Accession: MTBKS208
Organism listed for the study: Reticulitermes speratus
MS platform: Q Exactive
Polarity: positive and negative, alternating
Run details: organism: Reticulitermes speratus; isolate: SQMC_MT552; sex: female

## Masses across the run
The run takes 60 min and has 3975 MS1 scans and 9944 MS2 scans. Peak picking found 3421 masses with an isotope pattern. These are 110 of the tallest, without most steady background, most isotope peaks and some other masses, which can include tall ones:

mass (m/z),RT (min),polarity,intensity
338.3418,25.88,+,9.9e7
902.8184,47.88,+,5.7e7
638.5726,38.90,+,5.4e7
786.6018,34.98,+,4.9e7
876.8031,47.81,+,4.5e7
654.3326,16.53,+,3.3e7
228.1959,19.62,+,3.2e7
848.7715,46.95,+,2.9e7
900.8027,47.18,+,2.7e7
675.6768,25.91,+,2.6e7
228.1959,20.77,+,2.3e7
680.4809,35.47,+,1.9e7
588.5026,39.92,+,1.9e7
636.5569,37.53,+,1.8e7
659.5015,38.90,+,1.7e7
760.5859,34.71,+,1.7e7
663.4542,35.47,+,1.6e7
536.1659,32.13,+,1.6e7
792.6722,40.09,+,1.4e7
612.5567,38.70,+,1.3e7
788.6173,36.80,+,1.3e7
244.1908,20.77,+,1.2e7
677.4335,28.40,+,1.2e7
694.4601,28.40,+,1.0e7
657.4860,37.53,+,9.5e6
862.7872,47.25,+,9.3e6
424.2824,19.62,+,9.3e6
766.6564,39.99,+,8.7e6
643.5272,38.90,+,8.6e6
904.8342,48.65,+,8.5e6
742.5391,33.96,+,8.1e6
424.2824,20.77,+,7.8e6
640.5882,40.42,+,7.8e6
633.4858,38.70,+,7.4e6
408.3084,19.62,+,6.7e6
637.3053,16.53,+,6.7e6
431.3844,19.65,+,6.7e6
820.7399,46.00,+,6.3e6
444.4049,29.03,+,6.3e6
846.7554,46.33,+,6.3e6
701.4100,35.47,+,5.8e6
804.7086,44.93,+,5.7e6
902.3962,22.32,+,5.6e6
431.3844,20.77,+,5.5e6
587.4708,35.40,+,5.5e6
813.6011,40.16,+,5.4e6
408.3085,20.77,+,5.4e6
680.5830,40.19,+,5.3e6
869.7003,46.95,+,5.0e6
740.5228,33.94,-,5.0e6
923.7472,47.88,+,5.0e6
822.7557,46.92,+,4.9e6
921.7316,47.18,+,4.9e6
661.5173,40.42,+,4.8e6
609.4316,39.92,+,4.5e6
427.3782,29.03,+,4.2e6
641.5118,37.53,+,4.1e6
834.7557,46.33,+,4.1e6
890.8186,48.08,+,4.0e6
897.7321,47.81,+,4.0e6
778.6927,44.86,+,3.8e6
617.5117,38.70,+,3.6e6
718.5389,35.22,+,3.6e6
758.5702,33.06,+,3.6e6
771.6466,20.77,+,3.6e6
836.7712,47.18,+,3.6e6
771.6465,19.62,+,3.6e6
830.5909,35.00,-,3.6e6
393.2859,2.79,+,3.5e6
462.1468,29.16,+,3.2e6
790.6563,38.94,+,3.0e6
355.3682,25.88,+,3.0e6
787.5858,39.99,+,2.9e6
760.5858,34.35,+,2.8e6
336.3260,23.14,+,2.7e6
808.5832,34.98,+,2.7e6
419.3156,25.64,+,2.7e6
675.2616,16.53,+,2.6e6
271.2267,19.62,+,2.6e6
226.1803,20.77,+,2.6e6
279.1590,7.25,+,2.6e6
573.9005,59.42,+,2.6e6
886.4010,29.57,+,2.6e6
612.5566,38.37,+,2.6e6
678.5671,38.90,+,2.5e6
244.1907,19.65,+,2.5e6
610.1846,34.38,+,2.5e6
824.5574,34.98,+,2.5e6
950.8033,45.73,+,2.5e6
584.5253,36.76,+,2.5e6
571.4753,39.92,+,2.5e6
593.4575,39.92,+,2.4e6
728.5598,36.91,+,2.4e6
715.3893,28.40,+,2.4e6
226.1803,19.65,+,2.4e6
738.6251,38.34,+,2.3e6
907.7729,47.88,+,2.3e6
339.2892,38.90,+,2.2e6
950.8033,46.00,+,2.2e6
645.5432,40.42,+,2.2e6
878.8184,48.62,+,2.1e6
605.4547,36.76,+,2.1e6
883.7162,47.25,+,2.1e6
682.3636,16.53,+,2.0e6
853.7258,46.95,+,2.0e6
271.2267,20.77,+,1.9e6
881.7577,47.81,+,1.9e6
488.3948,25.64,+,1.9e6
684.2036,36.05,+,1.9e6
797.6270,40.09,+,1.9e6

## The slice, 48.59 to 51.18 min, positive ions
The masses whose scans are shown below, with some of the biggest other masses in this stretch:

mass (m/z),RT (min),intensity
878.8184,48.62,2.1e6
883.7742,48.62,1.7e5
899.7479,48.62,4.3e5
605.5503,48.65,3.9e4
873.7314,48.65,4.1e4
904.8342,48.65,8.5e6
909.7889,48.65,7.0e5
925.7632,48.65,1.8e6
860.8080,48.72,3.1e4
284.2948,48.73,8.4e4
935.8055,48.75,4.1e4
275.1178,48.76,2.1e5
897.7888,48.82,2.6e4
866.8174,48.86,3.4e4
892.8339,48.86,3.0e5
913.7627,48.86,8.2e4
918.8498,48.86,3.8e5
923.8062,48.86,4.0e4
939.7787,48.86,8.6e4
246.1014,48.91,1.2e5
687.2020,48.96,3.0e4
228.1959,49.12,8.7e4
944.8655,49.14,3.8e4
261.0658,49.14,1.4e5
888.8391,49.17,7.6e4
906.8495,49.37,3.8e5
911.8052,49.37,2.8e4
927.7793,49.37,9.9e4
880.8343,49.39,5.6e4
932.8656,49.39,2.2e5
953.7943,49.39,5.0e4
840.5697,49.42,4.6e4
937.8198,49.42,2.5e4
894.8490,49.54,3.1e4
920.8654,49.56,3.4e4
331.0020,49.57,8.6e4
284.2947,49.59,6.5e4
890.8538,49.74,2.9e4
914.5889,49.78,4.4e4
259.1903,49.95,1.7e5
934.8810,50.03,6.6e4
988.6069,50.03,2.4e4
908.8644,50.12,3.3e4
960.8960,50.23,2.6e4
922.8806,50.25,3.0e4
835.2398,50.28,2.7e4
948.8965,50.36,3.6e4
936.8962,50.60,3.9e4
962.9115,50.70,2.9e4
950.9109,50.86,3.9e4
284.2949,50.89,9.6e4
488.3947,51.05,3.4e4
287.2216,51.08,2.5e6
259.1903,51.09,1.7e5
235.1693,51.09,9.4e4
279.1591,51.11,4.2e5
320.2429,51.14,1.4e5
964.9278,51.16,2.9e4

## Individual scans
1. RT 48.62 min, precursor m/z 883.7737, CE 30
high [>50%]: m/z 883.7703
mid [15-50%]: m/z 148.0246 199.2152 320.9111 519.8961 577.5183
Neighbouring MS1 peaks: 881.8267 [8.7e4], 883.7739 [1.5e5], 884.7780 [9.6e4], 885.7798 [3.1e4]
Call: The ion is C55H104NaO6+. This ion alone may not settle the call.

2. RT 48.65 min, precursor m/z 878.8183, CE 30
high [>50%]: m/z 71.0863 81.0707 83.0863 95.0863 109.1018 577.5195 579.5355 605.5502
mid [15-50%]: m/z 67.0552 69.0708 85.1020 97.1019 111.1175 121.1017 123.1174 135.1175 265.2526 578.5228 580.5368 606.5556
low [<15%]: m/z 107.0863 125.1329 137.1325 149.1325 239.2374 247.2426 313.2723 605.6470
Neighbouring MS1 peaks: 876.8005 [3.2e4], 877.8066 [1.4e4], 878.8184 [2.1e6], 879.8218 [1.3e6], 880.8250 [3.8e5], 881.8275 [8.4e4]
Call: Comes out with scan 1, and the two masses fit one molecule, C55H104O6, as [M+Na]+ there and [M+NH4]+ here. Level 3: TG 52:1 | C55H104O6 | [M+NH4]+.
Peaks: 579.5355 = C37H71O4+; 577.5195 = C37H69O4+; 265.2526 = C18H33O+; 247.2426 = C18H31+; 239.2374 = C16H31O+; 149.1325 = C11H17+; 137.1325 = C10H17+; 135.1175 = C10H15+; 125.1329 = C9H17+; 123.1174 = C9H15+; 121.1017 = C9H13+; 111.1175 = C8H15+; 109.1018 = C8H13+; 107.0863 = C8H11+; 97.1019 = C7H13+; 95.0863 = C7H11+; 85.1020 = C6H13+; 83.0863 = C6H11+; 81.0707 = C6H9+; 71.0863 = C5H11+; 69.0708 = C5H9+; 67.0552 = C5H7+

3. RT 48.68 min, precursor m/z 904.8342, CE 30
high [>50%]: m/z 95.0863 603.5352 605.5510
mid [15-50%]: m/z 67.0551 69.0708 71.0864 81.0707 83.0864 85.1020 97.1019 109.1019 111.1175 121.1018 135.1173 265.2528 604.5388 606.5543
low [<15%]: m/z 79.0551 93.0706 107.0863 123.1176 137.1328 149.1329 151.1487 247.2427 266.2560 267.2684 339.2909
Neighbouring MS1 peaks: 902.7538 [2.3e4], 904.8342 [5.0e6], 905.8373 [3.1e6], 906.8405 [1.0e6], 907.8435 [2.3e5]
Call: triacylglycerol; TG 54:2; C57H106O6; [M+NH4]+.
Peaks: 605.5510 = C39H73O4+; 603.5352 = C39H71O4+; 339.2909 = C21H39O3+; 267.2684 = C18H35O+; 265.2528 = C18H33O+; 247.2427 = C18H31+; 151.1487 = C11H19+; 149.1329 = C11H17+; 137.1328 = C10H17+; 135.1173 = C10H15+; 123.1176 = C9H15+; 121.1018 = C9H13+; 111.1175 = C8H15+; 109.1019 = C8H13+; 107.0863 = C8H11+; 97.1019 = C7H13+; 95.0863 = C7H11+; 93.0706 = C7H9+; 85.1020 = C6H13+; 83.0864 = C6H11+; 81.0707 = C6H9+; 79.0551 = C6H7+; 71.0864 = C5H11+; 69.0708 = C5H9+; 67.0551 = C5H7+

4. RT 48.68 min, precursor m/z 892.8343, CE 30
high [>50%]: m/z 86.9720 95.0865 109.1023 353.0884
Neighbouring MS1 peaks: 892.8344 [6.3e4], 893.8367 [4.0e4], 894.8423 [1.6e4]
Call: Ion formula probably C56H110NO6+.
Peaks: 109.1023 = C8H13+; 95.0865 = C7H11+

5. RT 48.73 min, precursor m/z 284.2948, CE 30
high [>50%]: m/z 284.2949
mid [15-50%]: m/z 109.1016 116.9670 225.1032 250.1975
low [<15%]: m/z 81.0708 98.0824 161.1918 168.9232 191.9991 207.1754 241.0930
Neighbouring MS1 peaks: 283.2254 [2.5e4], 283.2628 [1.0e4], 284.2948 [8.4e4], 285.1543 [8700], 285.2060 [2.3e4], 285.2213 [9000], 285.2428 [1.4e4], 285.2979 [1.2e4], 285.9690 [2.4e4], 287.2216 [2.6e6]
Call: Ion formula probably C18H38NO+.

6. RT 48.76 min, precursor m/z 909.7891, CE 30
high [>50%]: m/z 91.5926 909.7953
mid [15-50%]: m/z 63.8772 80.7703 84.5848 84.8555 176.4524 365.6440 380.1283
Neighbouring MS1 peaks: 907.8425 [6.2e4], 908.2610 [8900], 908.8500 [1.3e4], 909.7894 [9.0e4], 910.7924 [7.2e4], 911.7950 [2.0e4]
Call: Elutes with scan 3, and together they fit one molecule, C57H106O6, as [M+NH4]+ there and [M+Na]+ here. That would make the ion C57H106NaO6+.

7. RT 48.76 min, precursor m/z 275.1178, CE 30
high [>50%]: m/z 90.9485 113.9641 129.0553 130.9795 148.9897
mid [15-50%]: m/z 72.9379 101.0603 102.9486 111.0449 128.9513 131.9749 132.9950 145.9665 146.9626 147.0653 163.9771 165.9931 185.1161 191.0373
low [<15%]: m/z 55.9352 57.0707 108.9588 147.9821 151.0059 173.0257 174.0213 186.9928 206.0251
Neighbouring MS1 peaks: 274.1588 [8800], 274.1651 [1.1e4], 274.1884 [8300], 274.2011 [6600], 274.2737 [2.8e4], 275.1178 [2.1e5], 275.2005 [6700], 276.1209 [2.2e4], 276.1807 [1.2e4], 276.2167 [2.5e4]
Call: Likely iron adduct ion: FeC11H25NO3+. (p = 0.91)

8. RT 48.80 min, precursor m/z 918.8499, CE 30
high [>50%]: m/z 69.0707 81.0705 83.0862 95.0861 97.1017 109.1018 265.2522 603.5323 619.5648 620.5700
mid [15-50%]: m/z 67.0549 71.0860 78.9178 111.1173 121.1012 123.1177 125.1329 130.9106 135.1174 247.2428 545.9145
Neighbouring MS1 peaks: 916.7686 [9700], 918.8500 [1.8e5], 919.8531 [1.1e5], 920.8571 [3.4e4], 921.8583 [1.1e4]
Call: Ion C58H112NO6+, likely [M+NH4]+ of C58H108O6; structure open. (p = 0.97). Class: Glycerolipids.
Peaks: 247.2428 = C18H31+; 135.1174 = C10H15+; 125.1329 = C9H17+; 123.1177 = C9H15+; 121.1012 = C9H13+; 111.1173 = C8H15+; 109.1018 = C8H13+; 97.1017 = C7H13+; 95.0861 = C7H11+; 83.0862 = C6H11+; 81.0705 = C6H9+; 71.0860 = C5H11+; 69.0707 = C5H9+; 67.0549 = C5H7+

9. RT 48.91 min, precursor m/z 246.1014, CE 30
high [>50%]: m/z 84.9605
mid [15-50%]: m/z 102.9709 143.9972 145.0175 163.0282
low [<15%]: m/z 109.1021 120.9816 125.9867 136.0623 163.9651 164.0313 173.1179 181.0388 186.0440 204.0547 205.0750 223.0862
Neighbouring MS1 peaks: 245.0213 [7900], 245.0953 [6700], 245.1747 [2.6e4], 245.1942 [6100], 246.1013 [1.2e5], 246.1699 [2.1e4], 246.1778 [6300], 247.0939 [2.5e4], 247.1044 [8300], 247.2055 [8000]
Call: Likely calcium adduct ion: CaC9H20NO4+. (p = 0.85)

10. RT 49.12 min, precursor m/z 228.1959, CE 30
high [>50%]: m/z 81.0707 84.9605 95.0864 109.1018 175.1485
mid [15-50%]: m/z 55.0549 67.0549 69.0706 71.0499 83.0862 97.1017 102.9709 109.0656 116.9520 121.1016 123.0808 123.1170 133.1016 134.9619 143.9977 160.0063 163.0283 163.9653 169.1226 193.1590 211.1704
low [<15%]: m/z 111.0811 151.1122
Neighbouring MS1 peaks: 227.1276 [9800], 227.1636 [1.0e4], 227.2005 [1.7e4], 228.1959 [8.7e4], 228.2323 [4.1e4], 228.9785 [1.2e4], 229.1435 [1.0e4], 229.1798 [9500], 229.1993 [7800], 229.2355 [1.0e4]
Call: The ion is C13H26NO2+. (p = 1.00).
Peaks: 211.1704 = C13H23O2+ loss of NH3; 193.1590 = C13H21O+ loss of H2O + NH3; 175.1485 = C13H19+ loss of 2 H2O + NH3; 169.1226 = C10H17O2+ loss of C3H9N; 151.1122 = C10H15O+; 133.1016 = C10H13+; 123.1170 = C9H15+; 123.0808 = C8H11O+; 121.1016 = C9H13+; 111.0811 = C7H11O+; 109.1018 = C8H13+; 109.0656 = C7H9O+; 97.1017 = C7H13+; 95.0864 = C7H11+; 83.0862 = C6H11+; 81.0707 = C6H9+; 71.0499 = C4H7O+; 69.0706 = C5H9+; 67.0549 = C5H7+; 55.0549 = C4H7+

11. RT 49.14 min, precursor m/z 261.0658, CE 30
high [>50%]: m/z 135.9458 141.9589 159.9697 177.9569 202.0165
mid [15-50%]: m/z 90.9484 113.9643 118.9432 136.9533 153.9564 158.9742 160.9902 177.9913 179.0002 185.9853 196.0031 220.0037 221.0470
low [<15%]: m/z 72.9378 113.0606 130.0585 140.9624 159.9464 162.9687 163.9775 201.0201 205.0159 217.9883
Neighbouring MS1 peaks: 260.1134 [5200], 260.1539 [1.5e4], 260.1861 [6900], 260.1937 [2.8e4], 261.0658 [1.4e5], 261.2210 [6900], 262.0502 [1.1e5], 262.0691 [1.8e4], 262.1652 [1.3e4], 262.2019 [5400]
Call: Likely iron adduct ion: FeC9H19NO4+. (p = 0.83)

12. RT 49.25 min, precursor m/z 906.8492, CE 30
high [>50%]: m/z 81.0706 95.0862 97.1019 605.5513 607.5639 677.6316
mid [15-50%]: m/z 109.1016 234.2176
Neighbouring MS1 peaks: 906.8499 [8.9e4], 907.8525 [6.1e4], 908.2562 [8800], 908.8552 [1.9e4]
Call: Ion C57H112NO6+, likely [M+NH4]+ of C57H108O6; structure open. (p = 0.99). Class: Glycerolipids.
Peaks: 605.5513 = C39H73O4+; 109.1016 = C8H13+; 97.1019 = C7H13+; 95.0862 = C7H11+; 81.0706 = C6H9+

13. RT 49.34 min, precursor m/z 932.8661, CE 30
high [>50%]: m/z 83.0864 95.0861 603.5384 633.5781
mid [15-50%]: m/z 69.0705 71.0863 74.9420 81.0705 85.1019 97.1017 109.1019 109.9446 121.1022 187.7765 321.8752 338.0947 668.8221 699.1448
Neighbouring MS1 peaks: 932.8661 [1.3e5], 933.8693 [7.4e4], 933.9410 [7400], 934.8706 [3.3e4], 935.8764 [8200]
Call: The ion is C59H114NO6+. (p = 0.98). Class: Glycerolipids. A better scan would help confirm this.
Peaks: 121.1022 = C9H13+; 109.1019 = C8H13+; 97.1017 = C7H13+; 95.0861 = C7H11+; 85.1019 = C6H13+; 83.0864 = C6H11+; 81.0705 = C6H9+; 71.0863 = C5H11+; 69.0705 = C5H9+

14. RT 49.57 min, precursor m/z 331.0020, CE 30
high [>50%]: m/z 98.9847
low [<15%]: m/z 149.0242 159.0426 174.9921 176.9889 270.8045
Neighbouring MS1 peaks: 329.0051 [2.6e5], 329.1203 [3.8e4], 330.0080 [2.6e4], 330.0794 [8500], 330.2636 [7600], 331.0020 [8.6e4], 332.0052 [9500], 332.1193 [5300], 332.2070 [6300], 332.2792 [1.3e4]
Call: Formula candidates: C8H8N2NaO11+, score 0.16.

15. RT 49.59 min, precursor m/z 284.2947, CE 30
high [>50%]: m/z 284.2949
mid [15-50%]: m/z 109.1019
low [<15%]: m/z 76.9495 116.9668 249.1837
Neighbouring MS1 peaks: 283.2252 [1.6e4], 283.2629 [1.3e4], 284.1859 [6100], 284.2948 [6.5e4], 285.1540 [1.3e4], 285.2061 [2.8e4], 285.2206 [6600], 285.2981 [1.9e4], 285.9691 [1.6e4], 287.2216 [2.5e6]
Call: The ion is C18H38NO+. (p = 0.92).
Peaks: 284.2949 = C18H38NO+ precursor; 109.1019 = C8H13+

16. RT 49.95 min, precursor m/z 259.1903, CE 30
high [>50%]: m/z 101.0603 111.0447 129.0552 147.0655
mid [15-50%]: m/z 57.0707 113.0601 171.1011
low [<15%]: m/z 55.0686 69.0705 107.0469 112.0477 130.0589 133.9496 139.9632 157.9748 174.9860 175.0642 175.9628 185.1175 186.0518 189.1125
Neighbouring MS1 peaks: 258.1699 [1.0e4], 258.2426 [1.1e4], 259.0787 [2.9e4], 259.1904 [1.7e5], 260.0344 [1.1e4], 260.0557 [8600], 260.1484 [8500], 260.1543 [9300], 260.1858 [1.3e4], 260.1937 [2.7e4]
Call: [M+H]+ of C14H26O4; best candidate, uncertain: dibutyladipate, CCCCOC(=O)CCCCC(=O)OCCCC. (p = 0.54). Class: Fatty Acyls.
Possible structures for C14H26O4 [M+H]+ (probability): dibutyladipate, CCCCOC(=O)CCCCC(=O)OCCCC (0.54); Diisobutyl adipate, CC(C)COC(=O)CCCCC(=O)OCC(C)C (0.19); other (0.27)
Peaks: 189.1125 = C9H17O4+ loss of C5H10; 185.1175 = C10H17O3+ loss of C4H10O; 171.1011 = C9H15O3+ loss of C5H12O; 147.0655 = C6H11O4+; 129.0552 = C6H9O3+; 113.0601 = C6H9O2+; 111.0447 = C6H7O2+; 101.0603 = C5H9O2+; 69.0705 = C5H9+; 57.0707 = C4H9+

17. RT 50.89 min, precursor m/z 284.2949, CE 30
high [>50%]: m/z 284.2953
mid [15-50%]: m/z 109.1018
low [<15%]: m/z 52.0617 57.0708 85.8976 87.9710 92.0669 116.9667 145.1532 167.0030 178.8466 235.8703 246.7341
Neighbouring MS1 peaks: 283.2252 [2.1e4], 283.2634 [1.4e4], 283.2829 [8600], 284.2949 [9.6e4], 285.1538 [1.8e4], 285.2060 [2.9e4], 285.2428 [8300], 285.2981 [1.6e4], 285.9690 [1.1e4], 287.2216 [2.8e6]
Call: The ion is C18H38NO+.

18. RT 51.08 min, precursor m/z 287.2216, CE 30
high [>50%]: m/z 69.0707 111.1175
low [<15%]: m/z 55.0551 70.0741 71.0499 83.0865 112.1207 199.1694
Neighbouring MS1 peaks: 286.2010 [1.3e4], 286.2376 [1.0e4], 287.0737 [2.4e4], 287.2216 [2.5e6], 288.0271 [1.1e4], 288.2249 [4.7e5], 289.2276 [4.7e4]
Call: C16H30O4, seen as [M+H]+. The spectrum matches 2,2,4-Trimethyl-1,3-pentadienol diisobutyrate, CC(C)C(=O)OCC(C)(C)C(OC(=O)C(C)C)C(C)C (MSI level 2). Belongs to Organic acids and derivatives / Carboxylic acids and derivatives.
Peaks: 111.1175 = C8H15+; 71.0499 = C4H7O+ (piece *C(=O)C(C)C); 69.0707 = C5H9+; 55.0551 = C4H7+

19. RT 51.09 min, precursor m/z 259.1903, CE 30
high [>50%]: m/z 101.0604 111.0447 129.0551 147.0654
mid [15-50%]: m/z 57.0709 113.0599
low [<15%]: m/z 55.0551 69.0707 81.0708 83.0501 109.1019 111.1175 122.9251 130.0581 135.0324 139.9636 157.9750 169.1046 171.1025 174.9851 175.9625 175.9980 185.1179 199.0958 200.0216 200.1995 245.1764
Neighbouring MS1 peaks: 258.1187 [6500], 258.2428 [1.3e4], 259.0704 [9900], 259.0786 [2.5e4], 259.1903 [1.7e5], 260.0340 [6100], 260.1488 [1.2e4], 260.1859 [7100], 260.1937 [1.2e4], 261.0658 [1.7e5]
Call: Ion C14H27O4+, likely [M+H]+ of C14H26O4; structure open. (p = 0.99). Class: Fatty Acyls.
Possible structures for C14H26O4 [M+H]+ (probability): Diisobutyl adipate, CC(C)COC(=O)CCCCC(=O)OCC(C)C (0.49); dibutyladipate, CCCCOC(=O)CCCCC(=O)OCCCC (0.13); other (0.38)
Peaks: 245.1764 = C13H25O4+ loss of CH2; 185.1179 = C10H17O3+ loss of C4H10O; 171.1025 = C9H15O3+ loss of C5H12O; 147.0654 = C6H11O4+; 129.0551 = C6H9O3+; 113.0599 = C6H9O2+; 111.1175 = C8H15+; 111.0447 = C6H7O2+; 109.1019 = C8H13+; 101.0604 = C5H9O2+; 83.0501 = C5H7O+; 81.0708 = C6H9+; 69.0707 = C5H9+; 57.0709 = C4H9+; 55.0551 = C4H7+

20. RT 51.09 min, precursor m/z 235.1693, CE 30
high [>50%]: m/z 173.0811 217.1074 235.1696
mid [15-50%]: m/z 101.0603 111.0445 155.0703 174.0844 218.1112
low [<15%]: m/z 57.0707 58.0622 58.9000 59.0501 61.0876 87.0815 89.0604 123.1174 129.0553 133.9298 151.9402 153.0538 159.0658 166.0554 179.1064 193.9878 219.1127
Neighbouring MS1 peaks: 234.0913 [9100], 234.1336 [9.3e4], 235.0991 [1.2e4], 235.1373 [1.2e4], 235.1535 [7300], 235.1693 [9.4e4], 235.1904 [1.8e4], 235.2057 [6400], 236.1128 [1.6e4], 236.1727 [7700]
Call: Ion formula probably C15H23O2+. This spectrum alone may not be enough to confirm it. Some main peaks are unassigned, so the spectrum may be mixed.

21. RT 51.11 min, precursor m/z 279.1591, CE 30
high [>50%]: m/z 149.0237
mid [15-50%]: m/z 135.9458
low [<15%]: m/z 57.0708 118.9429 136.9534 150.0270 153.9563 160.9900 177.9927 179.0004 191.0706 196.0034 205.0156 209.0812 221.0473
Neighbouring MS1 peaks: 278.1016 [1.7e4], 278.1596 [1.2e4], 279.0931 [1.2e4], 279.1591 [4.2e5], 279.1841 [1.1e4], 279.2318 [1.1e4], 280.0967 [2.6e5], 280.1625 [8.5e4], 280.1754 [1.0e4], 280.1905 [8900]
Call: Ion C16H23O4+, likely [M+H]+ of C16H22O4; structure open. (p = 1.00). Class: Benzene and substituted derivatives.
Peaks: 209.0812 = C11H13O4+ loss of C5H10; 191.0706 = C11H11O3+ loss of C5H12O; 149.0237 = C8H5O3+; 57.0708 = C4H9+

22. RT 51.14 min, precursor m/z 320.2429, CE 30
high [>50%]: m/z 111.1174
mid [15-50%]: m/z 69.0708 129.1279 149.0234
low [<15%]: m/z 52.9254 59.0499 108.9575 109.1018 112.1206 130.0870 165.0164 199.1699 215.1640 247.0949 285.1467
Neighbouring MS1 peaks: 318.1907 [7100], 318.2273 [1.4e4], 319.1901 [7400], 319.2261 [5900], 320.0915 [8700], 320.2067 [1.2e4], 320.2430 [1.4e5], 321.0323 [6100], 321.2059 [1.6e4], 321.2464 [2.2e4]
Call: Ion C16H34NO5+, likely [M+NH4]+ of C16H30O5; structure open. (p = 0.95).
Peaks: 199.1699 = C12H23O2+; 129.1279 = C8H17O+; 111.1174 = C8H15+; 109.1018 = C8H13+; 69.0708 = C5H9+

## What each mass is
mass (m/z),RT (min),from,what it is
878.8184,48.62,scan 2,"TG 52:1, C55H104O6 [M+NH4]+"
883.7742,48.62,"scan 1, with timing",probably [M+Na]+ of the molecule that gives 878.8184 (TG 52:1)
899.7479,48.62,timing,probably [M+K]+ of the molecule that gives 878.8184 (TG 52:1)
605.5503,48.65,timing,probably an in-source fragment of the molecule that gives 904.8342 (TG 54:2)
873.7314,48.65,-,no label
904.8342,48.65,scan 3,"TG 54:2, C57H106O6 [M+NH4]+"
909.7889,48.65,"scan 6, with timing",probably [M+Na]+ of the molecule that gives 904.8342 (TG 54:2)
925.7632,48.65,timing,probably [M+K]+ of the molecule that gives 904.8342 (TG 54:2)
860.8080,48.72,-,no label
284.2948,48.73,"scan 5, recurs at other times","tentatively C18H38NO+ (perhaps background, or a peak's tail)"
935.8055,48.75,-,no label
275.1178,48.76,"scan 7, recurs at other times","probably an iron adduct ion (perhaps background, or a peak's tail)"
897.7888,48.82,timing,probably [M+Na]+ of the molecule that gives 892.8339 (tentatively C56H106O6)
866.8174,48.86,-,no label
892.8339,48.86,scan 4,"tentatively C56H110NO6+, which with 897.7888 and 913.7627 fits [M+NH4]+ of C56H106O6"
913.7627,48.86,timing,probably [M+K]+ of the molecule that gives 892.8339 (tentatively C56H106O6)
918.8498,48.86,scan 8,probably C58H108O6 [M+NH4]+
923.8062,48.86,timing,probably [M+Na]+ of the molecule that gives 918.8498 (C58H108O6)
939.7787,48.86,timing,probably [M+K]+ of the molecule that gives 918.8498 (C58H108O6)
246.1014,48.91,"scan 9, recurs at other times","probably a calcium adduct ion (perhaps background, or a peak's tail)"
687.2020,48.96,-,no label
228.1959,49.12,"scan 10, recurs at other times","C13H26NO2+ (perhaps background, or a peak's tail)"
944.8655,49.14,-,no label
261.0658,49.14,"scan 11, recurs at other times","probably an iron adduct ion (perhaps background, or a peak's tail)"
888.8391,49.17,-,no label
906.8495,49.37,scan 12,probably C57H108O6 [M+NH4]+
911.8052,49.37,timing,probably [M+Na]+ of the molecule that gives 906.8495 (C57H108O6)
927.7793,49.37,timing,probably [M+K]+ of the molecule that gives 906.8495 (C57H108O6)
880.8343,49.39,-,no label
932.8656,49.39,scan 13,"probably C59H114NO6+, which with 937.8198 and 953.7943 fits [M+NH4]+ of C59H110O6"
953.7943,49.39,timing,probably [M+K]+ of the molecule that gives 932.8656 (C59H110O6)
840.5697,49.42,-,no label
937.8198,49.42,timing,probably [M+Na]+ of the molecule that gives 932.8656 (C59H110O6)
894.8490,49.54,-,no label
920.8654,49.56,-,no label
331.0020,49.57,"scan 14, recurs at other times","no label (perhaps background, or a peak's tail)"
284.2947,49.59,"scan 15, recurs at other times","C18H38NO+ (perhaps background, or a peak's tail)"
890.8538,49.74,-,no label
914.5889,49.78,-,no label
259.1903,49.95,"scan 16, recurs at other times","tentatively dibutyladipate, C14H26O4 [M+H]+, usually a lab contaminant (perhaps background, or a peak's tail)"
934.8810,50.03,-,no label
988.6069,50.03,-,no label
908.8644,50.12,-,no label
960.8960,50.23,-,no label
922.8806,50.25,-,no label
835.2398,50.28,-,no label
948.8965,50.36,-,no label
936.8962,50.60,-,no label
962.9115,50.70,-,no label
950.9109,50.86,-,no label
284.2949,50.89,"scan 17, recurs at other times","probably C18H38NO+ (perhaps background, or a peak's tail)"
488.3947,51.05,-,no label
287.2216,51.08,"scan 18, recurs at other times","putatively 2,2,4-Trimethyl-1,3-pentadienol diisobutyrate, C16H30O4 [M+H]+, usually a lab contaminant (perhaps background, or a peak's tail)"
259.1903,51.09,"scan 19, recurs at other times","probably C14H26O4 [M+H]+ (perhaps background, or a peak's tail)"
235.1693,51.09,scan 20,tentatively C15H23O2+ (the spectrum may be mixed)
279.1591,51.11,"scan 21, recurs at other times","probably C16H22O4 [M+H]+ (perhaps background, or a peak's tail)"
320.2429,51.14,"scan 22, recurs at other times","probably C16H30O5 [M+NH4]+ (perhaps background, or a peak's tail)"
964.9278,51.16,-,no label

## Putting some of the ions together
- At 48.62 min, 3 masses probably come from one molecule, TG 52:1 (C55H104O6): 878.8184 [M+NH4]+, 883.7742 [M+Na]+ and 899.7479 [M+K]+.
- At 48.65 min, 4 masses probably come from one molecule, TG 54:2 (C57H106O6): 904.8342 [M+NH4]+, 909.7889 [M+Na]+, 925.7632 [M+K]+ and 605.5503 fragment.
- At 48.86 min, 3 masses probably come from one molecule, C58H108O6: 918.8498 [M+NH4]+, 923.8062 [M+Na]+ and 939.7787 [M+K]+.
- At 48.86 min, 3 masses probably come from one molecule, C56H106O6: 892.8339 [M+NH4]+, 897.7888 [M+Na]+ and 913.7627 [M+K]+.
- At 49.37 min, 3 masses probably come from one molecule, C57H108O6: 906.8495 [M+NH4]+, 911.8052 [M+Na]+ and 927.7793 [M+K]+.
- At 49.39 min, 3 masses probably come from one molecule, C59H110O6: 932.8656 [M+NH4]+, 937.8198 [M+Na]+ and 953.7943 [M+K]+.